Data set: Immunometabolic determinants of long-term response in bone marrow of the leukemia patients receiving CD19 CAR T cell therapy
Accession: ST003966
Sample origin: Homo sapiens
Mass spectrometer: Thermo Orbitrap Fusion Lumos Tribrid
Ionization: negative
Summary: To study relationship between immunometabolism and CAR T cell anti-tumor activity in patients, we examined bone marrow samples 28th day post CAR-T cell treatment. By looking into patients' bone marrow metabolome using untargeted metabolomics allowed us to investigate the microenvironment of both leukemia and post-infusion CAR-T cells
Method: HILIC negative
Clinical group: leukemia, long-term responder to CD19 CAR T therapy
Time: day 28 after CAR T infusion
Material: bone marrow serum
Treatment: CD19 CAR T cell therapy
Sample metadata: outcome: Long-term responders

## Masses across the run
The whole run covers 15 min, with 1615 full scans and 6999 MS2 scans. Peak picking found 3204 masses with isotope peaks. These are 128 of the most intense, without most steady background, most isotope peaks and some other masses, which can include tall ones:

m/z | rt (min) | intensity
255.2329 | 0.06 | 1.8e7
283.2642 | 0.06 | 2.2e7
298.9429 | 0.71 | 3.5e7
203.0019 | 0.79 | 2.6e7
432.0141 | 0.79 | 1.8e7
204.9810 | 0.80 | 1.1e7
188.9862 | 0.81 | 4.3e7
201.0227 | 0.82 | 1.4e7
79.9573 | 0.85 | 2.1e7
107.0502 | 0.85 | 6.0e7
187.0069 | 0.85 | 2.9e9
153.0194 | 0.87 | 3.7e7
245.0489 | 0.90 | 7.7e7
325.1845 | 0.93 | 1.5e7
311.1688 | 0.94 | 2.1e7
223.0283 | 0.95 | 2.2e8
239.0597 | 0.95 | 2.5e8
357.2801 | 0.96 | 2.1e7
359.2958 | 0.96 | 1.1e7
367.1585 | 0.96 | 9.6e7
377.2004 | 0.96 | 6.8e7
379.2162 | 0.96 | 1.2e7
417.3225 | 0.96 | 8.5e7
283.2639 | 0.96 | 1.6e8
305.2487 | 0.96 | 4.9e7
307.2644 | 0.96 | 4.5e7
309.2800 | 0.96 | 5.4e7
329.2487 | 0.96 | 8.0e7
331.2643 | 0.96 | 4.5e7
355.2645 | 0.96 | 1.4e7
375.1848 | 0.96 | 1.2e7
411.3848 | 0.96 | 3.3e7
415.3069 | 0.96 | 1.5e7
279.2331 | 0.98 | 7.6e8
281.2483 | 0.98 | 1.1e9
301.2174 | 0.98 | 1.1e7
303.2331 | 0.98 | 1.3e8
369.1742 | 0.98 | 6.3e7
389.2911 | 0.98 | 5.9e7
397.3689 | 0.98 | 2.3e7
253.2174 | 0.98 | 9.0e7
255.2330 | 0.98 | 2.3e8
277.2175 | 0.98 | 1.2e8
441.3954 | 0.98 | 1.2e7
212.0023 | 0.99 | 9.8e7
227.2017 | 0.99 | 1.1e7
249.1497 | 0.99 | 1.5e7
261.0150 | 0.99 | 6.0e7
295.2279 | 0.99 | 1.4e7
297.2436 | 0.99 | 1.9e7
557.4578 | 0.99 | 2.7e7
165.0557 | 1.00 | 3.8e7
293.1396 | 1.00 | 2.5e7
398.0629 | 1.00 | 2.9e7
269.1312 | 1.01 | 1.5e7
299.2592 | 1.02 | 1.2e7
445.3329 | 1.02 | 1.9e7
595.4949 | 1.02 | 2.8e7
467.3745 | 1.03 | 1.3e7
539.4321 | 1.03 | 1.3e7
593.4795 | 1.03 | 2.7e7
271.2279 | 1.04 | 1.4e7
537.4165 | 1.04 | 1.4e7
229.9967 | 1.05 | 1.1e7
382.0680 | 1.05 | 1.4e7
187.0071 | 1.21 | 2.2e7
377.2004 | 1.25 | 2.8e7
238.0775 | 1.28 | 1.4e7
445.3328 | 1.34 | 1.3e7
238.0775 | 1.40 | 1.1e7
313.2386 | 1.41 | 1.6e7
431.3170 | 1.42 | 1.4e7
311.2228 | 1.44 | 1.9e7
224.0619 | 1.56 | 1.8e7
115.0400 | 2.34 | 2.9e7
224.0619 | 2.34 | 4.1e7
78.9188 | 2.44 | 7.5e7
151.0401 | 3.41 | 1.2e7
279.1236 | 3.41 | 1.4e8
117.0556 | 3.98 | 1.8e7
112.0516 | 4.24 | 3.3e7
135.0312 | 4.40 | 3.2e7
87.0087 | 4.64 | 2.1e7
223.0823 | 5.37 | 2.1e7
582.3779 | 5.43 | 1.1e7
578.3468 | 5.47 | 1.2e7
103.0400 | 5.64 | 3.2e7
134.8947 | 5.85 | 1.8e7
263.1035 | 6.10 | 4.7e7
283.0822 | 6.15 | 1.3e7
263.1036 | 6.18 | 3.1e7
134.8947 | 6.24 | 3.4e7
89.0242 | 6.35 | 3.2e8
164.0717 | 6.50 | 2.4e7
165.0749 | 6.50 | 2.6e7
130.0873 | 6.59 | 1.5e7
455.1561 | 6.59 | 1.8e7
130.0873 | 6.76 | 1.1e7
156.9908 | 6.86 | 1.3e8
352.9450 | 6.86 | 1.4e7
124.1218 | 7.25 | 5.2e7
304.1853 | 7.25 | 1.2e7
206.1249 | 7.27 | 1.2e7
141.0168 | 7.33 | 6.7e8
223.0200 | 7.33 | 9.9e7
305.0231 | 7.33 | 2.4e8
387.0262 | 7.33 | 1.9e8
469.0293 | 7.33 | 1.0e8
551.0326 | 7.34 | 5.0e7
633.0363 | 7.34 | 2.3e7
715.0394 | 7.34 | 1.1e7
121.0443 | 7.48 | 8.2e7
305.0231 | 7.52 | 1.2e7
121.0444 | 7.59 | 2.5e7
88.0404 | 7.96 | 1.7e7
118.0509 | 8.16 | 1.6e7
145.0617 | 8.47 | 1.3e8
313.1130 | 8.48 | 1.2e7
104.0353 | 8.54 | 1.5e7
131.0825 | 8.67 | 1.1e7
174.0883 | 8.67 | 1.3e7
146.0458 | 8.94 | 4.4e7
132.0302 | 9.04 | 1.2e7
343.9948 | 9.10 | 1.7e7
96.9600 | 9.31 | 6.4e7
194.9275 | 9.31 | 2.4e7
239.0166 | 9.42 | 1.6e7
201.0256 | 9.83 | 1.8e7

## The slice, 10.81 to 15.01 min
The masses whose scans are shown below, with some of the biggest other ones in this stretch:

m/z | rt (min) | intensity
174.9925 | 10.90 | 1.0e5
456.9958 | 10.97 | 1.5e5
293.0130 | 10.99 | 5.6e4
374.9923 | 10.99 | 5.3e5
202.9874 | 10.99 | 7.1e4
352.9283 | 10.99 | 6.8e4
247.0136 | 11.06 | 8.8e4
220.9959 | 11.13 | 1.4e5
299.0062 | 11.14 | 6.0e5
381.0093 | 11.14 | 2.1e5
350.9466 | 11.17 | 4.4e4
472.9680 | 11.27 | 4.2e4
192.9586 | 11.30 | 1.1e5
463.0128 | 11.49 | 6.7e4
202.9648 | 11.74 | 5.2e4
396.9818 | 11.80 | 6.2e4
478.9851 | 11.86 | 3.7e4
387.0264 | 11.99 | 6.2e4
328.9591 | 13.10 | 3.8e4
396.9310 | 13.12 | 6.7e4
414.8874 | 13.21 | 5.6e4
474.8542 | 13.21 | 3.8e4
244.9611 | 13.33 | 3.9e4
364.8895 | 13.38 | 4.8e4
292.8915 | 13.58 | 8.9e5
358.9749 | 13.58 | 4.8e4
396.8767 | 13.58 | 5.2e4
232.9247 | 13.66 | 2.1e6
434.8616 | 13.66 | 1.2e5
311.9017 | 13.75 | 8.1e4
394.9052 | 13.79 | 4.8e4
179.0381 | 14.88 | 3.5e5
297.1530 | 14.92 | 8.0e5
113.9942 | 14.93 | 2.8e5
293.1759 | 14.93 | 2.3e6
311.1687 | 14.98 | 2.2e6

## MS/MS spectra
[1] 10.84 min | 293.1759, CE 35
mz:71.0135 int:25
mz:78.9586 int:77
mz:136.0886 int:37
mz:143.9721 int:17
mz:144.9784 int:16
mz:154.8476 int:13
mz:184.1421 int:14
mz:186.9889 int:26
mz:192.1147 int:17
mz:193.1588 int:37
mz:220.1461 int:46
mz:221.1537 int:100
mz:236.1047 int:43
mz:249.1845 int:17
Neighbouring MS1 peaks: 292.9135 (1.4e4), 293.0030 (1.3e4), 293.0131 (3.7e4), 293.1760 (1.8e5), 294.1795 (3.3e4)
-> Likely formula C17H26O4 ([M-H]-, ion C17H25O4-).
Peak assignments:
- 249.1845 C16H25O2- (CO2 lost)
- 236.1047 C13H16O4-•
- 221.1537 C14H21O2- (C3H4O2 lost)
- 220.1461 C14H20O2-•
- 193.1588 C13H21O-
- 192.1147 C12H16O2-•
- 136.0886 C9H12O-•
- 71.0135 C3H3O2-
Chance of each structure for C17H26O4 [M-H]-:
- CC(C)(C)C1=CC(O)(CCC(=O)O)C=C(C(C)(C)C)C1=O 26%
- 2-(3,5-ditert-butyl-4-hydroxyphenoxy)propanoic acid, CC(Oc1cc(C(C)(C)C)c(O)c(C(C)(C)C)c1)C(=O)O 3%
- other 71%

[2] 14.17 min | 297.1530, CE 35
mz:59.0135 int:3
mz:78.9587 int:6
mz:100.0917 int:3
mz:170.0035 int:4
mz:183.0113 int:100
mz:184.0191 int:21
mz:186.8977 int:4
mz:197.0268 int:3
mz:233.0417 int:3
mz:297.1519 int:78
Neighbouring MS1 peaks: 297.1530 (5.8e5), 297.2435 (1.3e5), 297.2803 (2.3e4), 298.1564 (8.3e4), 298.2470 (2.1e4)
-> Likely formula C16H26O3S ([M-H]-, ion C16H25O3S-).
Peak assignments:
- 297.1519 C16H25O3S- (precursor)
- 184.0191 C8H8O3S-•
- 183.0113 C8H7O3S-
Chance of each structure for C16H26O3S [M-H]-:
- 4-decan-3-ylbenzenesulfonic acid, CCCCCCCC(CC)c1ccc(S(=O)(=O)O)cc1 9%
- 4-decan-2-ylbenzenesulfonic acid, CCCCCCCCC(C)c1ccc(S(=O)(=O)O)cc1 7%
- 4-decylbenzenesulfonic acid, CCCCCCCCCCc1ccc(S(=O)(=O)O)cc1 5%
- 4-decan-5-ylbenzenesulfonic acid, CCCCCC(CCCC)c1ccc(S(=O)(=O)O)cc1 4%
- C10-LAS, CCCCCCC(CCC)c1ccc(S(=O)(=O)O)cc1 4%
- other 71%

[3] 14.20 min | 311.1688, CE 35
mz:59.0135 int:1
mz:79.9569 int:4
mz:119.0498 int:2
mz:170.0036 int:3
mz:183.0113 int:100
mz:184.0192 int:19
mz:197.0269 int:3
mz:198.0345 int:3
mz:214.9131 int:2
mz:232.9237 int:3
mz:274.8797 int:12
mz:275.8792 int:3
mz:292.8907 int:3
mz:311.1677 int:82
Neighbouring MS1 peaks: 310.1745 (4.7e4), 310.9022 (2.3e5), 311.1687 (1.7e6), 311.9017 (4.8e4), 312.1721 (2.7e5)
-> Likely formula C17H28O3S ([M-H]-, ion C17H27O3S-).
Peak assignments:
- 311.1677 C17H27O3S- (precursor)
- 184.0192 C8H8O3S-•
- 183.0113 C8H7O3S-
Chance of each structure for C17H28O3S [M-H]-:
- 4-undecan-3-ylbenzenesulfonic acid, CCCCCCCCC(CC)c1ccc(S(=O)(=O)O)cc1 13%
- 4-undecan-6-ylbenzenesulfonic acid, CCCCCC(CCCCC)c1ccc(S(=O)(=O)O)cc1 11%
- C11-LAS, CCCCCCC(CCCC)c1ccc(S(=O)(=O)O)cc1 7%
- 4-undecan-2-ylbenzenesulfonic acid, CCCCCCCCCC(C)c1ccc(S(=O)(=O)O)cc1 7%
- other 62%

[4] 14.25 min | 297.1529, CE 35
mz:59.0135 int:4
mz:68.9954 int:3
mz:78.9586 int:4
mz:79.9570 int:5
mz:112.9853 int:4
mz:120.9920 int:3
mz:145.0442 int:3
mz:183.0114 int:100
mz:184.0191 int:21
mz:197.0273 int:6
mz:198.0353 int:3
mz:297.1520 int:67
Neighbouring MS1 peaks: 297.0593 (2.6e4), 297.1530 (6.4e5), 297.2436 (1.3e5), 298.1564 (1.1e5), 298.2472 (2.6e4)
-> Likely formula C16H26O3S ([M-H]-, ion C16H25O3S-).
Peak assignments:
- 297.1520 C16H25O3S- (precursor)
- 197.0273 C9H9O3S-
- 184.0191 C8H8O3S-•
- 183.0114 C8H7O3S-
- 59.0135 C2H3O2-
Chance of each structure for C16H26O3S [M-H]-:
- 4-decan-3-ylbenzenesulfonic acid, CCCCCCCC(CC)c1ccc(S(=O)(=O)O)cc1 9%
- 4-decan-2-ylbenzenesulfonic acid, CCCCCCCCC(C)c1ccc(S(=O)(=O)O)cc1 7%
- 4-decylbenzenesulfonic acid, CCCCCCCCCCc1ccc(S(=O)(=O)O)cc1 5%
- 4-decan-5-ylbenzenesulfonic acid, CCCCCC(CCCC)c1ccc(S(=O)(=O)O)cc1 4%
- C10-LAS, CCCCCCC(CCC)c1ccc(S(=O)(=O)O)cc1 4%
- other 71%

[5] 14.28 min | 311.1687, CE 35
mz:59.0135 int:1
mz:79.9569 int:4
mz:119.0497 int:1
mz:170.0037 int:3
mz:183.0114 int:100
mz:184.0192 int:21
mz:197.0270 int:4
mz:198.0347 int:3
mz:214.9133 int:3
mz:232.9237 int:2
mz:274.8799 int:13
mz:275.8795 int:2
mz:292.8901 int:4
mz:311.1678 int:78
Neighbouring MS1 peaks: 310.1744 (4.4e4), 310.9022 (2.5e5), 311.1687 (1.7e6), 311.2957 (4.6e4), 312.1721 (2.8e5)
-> Likely formula C17H28O3S ([M-H]-, ion C17H27O3S-).
Peak assignments:
- 311.1678 C17H27O3S- (precursor)
- 197.0270 C9H9O3S-
- 184.0192 C8H8O3S-•
- 183.0114 C8H7O3S-
Chance of each structure for C17H28O3S [M-H]-:
- 4-undecan-3-ylbenzenesulfonic acid, CCCCCCCCC(CC)c1ccc(S(=O)(=O)O)cc1 13%
- 4-undecan-6-ylbenzenesulfonic acid, CCCCCC(CCCCC)c1ccc(S(=O)(=O)O)cc1 11%
- C11-LAS, CCCCCCC(CCCC)c1ccc(S(=O)(=O)O)cc1 7%
- 4-undecan-2-ylbenzenesulfonic acid, CCCCCCCCCC(C)c1ccc(S(=O)(=O)O)cc1 7%
- other 62%

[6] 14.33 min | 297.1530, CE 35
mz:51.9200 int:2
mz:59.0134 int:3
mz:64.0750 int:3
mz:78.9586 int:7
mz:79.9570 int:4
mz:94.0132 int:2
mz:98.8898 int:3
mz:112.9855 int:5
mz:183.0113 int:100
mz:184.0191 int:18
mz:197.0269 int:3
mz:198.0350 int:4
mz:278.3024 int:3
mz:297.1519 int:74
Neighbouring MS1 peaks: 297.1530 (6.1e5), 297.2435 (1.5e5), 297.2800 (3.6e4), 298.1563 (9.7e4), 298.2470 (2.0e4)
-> Likely formula C16H26O3S ([M-H]-, ion C16H25O3S-). Class: Benzene and substituted derivatives.
Peak assignments:
- 297.1519 C16H25O3S- (precursor)
- 184.0191 C8H8O3S-•
- 183.0113 C8H7O3S-
Chance of each structure for C16H26O3S [M-H]-:
- 4-decan-3-ylbenzenesulfonic acid, CCCCCCCC(CC)c1ccc(S(=O)(=O)O)cc1 9%
- 4-decan-2-ylbenzenesulfonic acid, CCCCCCCCC(C)c1ccc(S(=O)(=O)O)cc1 7%
- 4-decylbenzenesulfonic acid, CCCCCCCCCCc1ccc(S(=O)(=O)O)cc1 5%
- 4-decan-5-ylbenzenesulfonic acid, CCCCCC(CCCC)c1ccc(S(=O)(=O)O)cc1 4%
- C10-LAS, CCCCCCC(CCC)c1ccc(S(=O)(=O)O)cc1 4%
- other 71%

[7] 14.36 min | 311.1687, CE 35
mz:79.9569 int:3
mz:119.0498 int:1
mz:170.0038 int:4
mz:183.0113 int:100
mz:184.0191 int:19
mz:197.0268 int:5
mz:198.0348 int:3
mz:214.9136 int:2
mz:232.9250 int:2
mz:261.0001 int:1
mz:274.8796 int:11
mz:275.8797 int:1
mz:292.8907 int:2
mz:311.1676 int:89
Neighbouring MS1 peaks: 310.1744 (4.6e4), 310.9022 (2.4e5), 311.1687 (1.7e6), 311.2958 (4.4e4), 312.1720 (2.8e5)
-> Likely formula C17H28O3S ([M-H]-, ion C17H27O3S-).
Peak assignments:
- 311.1676 C17H27O3S- (precursor)
- 197.0268 C9H9O3S-
- 184.0191 C8H8O3S-•
- 183.0113 C8H7O3S-
Chance of each structure for C17H28O3S [M-H]-:
- 4-undecan-3-ylbenzenesulfonic acid, CCCCCCCCC(CC)c1ccc(S(=O)(=O)O)cc1 13%
- 4-undecan-6-ylbenzenesulfonic acid, CCCCCC(CCCCC)c1ccc(S(=O)(=O)O)cc1 11%
- C11-LAS, CCCCCCC(CCCC)c1ccc(S(=O)(=O)O)cc1 7%
- 4-undecan-2-ylbenzenesulfonic acid, CCCCCCCCCC(C)c1ccc(S(=O)(=O)O)cc1 7%
- other 62%

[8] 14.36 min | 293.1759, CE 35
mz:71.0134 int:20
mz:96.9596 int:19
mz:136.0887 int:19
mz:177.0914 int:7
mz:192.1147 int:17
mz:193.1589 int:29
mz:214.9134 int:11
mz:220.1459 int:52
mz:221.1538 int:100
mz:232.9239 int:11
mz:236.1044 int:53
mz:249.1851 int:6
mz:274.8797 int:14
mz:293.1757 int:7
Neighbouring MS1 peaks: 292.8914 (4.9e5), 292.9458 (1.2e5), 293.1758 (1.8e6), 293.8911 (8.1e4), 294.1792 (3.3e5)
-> The ion is C17H25O4-.
Peak assignments:
- 293.1757 C17H25O4- (precursor)
- 249.1851 C16H25O2- (CO2 lost)
- 236.1044 C13H16O4-•
- 221.1538 C14H21O2- (C3H4O2 lost)
- 220.1459 C14H20O2-•
- 193.1589 C13H21O-
- 192.1147 C12H16O2-•
- 177.0914 C11H13O2-
- 136.0887 C9H12O-•
- 71.0134 C3H3O2-

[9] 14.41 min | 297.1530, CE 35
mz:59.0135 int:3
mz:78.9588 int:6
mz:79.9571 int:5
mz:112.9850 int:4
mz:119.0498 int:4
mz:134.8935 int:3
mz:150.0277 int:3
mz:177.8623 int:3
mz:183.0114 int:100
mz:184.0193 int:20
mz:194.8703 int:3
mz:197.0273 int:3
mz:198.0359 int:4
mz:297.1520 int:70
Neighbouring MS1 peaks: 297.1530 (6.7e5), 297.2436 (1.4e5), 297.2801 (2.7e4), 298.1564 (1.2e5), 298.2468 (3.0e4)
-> Likely formula C16H26O3S ([M-H]-, ion C16H25O3S-).
Peak assignments:
- 297.1520 C16H25O3S- (precursor)
- 184.0193 C8H8O3S-•
- 183.0114 C8H7O3S-
Chance of each structure for C16H26O3S [M-H]-:
- 4-decan-3-ylbenzenesulfonic acid, CCCCCCCC(CC)c1ccc(S(=O)(=O)O)cc1 9%
- 4-decan-2-ylbenzenesulfonic acid, CCCCCCCCC(C)c1ccc(S(=O)(=O)O)cc1 7%
- 4-decylbenzenesulfonic acid, CCCCCCCCCCc1ccc(S(=O)(=O)O)cc1 5%
- 4-decan-5-ylbenzenesulfonic acid, CCCCCC(CCCC)c1ccc(S(=O)(=O)O)cc1 4%
- C10-LAS, CCCCCCC(CCC)c1ccc(S(=O)(=O)O)cc1 4%
- other 71%

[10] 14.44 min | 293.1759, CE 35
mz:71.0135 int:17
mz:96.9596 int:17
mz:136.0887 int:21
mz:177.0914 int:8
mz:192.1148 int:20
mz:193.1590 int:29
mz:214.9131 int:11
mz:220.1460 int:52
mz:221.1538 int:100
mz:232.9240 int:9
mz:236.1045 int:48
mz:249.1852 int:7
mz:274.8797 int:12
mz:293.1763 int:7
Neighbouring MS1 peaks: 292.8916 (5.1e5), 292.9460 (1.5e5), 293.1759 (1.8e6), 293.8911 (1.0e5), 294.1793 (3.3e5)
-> The ion is C17H25O4-.
Peak assignments:
- 293.1763 C17H25O4- (precursor)
- 249.1852 C16H25O2- (CO2 lost)
- 236.1045 C13H16O4-•
- 221.1538 C14H21O2- (C3H4O2 lost)
- 220.1460 C14H20O2-•
- 193.1590 C13H21O-
- 192.1148 C12H16O2-•
- 177.0914 C11H13O2-
- 136.0887 C9H12O-•
- 71.0135 C3H3O2-

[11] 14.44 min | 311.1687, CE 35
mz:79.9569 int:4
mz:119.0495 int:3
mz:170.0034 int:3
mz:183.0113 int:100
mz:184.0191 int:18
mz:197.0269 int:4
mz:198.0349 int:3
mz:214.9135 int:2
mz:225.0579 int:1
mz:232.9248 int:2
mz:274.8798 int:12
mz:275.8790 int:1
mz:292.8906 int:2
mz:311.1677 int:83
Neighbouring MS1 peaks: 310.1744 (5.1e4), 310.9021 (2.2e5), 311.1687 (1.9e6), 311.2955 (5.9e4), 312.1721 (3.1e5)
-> Likely formula C17H28O3S ([M-H]-, ion C17H27O3S-).
Peak assignments:
- 311.1677 C17H27O3S- (precursor)
- 184.0191 C8H8O3S-•
- 183.0113 C8H7O3S-
Chance of each structure for C17H28O3S [M-H]-:
- 4-undecan-3-ylbenzenesulfonic acid, CCCCCCCCC(CC)c1ccc(S(=O)(=O)O)cc1 13%
- 4-undecan-6-ylbenzenesulfonic acid, CCCCCC(CCCCC)c1ccc(S(=O)(=O)O)cc1 11%
- C11-LAS, CCCCCCC(CCCC)c1ccc(S(=O)(=O)O)cc1 7%
- 4-undecan-2-ylbenzenesulfonic acid, CCCCCCCCCC(C)c1ccc(S(=O)(=O)O)cc1 7%
- other 62%

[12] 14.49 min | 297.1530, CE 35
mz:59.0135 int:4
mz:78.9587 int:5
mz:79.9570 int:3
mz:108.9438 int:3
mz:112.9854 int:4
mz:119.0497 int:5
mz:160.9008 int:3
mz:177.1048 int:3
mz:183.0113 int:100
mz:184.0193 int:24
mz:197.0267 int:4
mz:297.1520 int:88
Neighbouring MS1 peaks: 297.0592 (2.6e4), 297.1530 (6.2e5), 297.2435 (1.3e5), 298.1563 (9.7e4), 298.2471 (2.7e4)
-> Likely formula C16H26O3S ([M-H]-, ion C16H25O3S-).
Peak assignments:
- 297.1520 C16H25O3S- (precursor)
- 197.0267 C9H9O3S-
- 184.0193 C8H8O3S-•
- 183.0113 C8H7O3S-
- 119.0497 C8H7O-
- 59.0135 C2H3O2-
Chance of each structure for C16H26O3S [M-H]-:
- 4-decan-3-ylbenzenesulfonic acid, CCCCCCCC(CC)c1ccc(S(=O)(=O)O)cc1 9%
- 4-decan-2-ylbenzenesulfonic acid, CCCCCCCCC(C)c1ccc(S(=O)(=O)O)cc1 7%
- 4-decylbenzenesulfonic acid, CCCCCCCCCCc1ccc(S(=O)(=O)O)cc1 5%
- 4-decan-5-ylbenzenesulfonic acid, CCCCCC(CCCC)c1ccc(S(=O)(=O)O)cc1 4%
- C10-LAS, CCCCCCC(CCC)c1ccc(S(=O)(=O)O)cc1 4%
- other 71%

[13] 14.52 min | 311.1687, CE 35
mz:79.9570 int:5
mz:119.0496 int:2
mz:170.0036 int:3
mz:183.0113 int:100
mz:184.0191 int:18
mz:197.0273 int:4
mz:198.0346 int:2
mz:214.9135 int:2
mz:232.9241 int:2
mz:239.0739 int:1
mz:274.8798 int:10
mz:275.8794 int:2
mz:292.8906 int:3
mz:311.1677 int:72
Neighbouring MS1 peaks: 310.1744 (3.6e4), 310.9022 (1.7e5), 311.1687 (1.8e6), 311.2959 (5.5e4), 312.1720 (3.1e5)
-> Likely formula C17H28O3S ([M-H]-, ion C17H27O3S-).
Peak assignments:
- 311.1677 C17H27O3S- (precursor)
- 197.0273 C9H9O3S-
- 184.0191 C8H8O3S-•
- 183.0113 C8H7O3S-
Chance of each structure for C17H28O3S [M-H]-:
- 4-undecan-3-ylbenzenesulfonic acid, CCCCCCCCC(CC)c1ccc(S(=O)(=O)O)cc1 13%
- 4-undecan-6-ylbenzenesulfonic acid, CCCCCC(CCCCC)c1ccc(S(=O)(=O)O)cc1 11%
- C11-LAS, CCCCCCC(CCCC)c1ccc(S(=O)(=O)O)cc1 7%
- 4-undecan-2-ylbenzenesulfonic acid, CCCCCCCCCC(C)c1ccc(S(=O)(=O)O)cc1 7%
- other 62%

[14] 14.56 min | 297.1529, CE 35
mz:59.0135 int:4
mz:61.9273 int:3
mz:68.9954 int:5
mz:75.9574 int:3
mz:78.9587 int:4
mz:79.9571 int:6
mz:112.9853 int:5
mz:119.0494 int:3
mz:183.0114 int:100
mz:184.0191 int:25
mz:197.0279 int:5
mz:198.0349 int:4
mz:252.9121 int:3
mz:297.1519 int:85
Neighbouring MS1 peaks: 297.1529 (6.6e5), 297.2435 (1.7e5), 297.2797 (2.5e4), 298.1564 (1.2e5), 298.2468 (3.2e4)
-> Likely formula C16H26O3S ([M-H]-, ion C16H25O3S-).
Peak assignments:
- 297.1519 C16H25O3S- (precursor)
- 184.0191 C8H8O3S-•
- 183.0114 C8H7O3S-
- 59.0135 C2H3O2-
Chance of each structure for C16H26O3S [M-H]-:
- 4-decan-3-ylbenzenesulfonic acid, CCCCCCCC(CC)c1ccc(S(=O)(=O)O)cc1 9%
- 4-decan-2-ylbenzenesulfonic acid, CCCCCCCCC(C)c1ccc(S(=O)(=O)O)cc1 7%
- 4-decylbenzenesulfonic acid, CCCCCCCCCCc1ccc(S(=O)(=O)O)cc1 5%
- 4-decan-5-ylbenzenesulfonic acid, CCCCCC(CCCC)c1ccc(S(=O)(=O)O)cc1 4%
- C10-LAS, CCCCCCC(CCC)c1ccc(S(=O)(=O)O)cc1 4%
- other 71%

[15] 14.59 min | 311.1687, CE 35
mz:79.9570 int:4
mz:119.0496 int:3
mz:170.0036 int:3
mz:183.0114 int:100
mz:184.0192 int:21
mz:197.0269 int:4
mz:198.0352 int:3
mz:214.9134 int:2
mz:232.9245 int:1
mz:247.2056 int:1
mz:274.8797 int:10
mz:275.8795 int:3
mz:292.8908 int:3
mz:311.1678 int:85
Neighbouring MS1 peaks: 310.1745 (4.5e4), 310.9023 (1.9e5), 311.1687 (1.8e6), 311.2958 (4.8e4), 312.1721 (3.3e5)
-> Likely formula C17H28O3S ([M-H]-, ion C17H27O3S-). Class: Benzene and substituted derivatives.
Peak assignments:
- 311.1678 C17H27O3S- (precursor)
- 197.0269 C9H9O3S-
- 184.0192 C8H8O3S-•
- 183.0114 C8H7O3S-
Chance of each structure for C17H28O3S [M-H]-:
- 4-undecan-3-ylbenzenesulfonic acid, CCCCCCCCC(CC)c1ccc(S(=O)(=O)O)cc1 13%
- 4-undecan-6-ylbenzenesulfonic acid, CCCCCC(CCCCC)c1ccc(S(=O)(=O)O)cc1 11%
- C11-LAS, CCCCCCC(CCCC)c1ccc(S(=O)(=O)O)cc1 7%
- 4-undecan-2-ylbenzenesulfonic acid, CCCCCCCCCC(C)c1ccc(S(=O)(=O)O)cc1 7%
- other 62%

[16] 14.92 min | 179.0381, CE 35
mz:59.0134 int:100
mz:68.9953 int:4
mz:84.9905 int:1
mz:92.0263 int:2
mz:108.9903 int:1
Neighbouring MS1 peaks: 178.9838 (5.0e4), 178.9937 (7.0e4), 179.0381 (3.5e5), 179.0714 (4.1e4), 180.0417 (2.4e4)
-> Likely formula C6H12O4S ([M-H]-, ion C6H11O4S-).
Peak assignments:
- 59.0134 C2H3O2-

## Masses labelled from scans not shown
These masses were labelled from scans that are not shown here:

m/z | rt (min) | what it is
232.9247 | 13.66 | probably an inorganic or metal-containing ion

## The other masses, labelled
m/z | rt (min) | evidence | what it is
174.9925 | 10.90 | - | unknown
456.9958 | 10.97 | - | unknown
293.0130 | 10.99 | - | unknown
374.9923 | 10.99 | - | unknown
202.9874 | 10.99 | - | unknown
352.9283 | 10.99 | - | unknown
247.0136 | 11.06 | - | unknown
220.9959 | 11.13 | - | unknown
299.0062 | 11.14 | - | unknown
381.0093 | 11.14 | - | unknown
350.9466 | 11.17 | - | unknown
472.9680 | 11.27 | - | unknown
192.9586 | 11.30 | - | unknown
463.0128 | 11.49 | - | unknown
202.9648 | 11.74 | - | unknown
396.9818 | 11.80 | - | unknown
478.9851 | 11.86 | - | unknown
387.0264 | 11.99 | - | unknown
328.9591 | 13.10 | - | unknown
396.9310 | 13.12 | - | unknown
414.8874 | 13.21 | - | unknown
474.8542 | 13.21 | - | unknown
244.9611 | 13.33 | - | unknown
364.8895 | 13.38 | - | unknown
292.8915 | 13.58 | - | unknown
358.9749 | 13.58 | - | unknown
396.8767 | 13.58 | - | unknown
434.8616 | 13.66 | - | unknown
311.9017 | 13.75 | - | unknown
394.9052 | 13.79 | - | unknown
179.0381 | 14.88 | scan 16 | probably C6H12O4S [M-H]-
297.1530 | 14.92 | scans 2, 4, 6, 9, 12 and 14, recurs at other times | probably C16H26O3S [M-H]- (perhaps background, or a peak's tail)
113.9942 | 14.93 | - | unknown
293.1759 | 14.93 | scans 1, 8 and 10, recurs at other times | probably C17H26O4 [M-H]- (perhaps background, or a peak's tail)
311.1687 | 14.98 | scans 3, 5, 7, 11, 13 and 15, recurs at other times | probably C17H28O3S [M-H]- (perhaps background, or a peak's tail)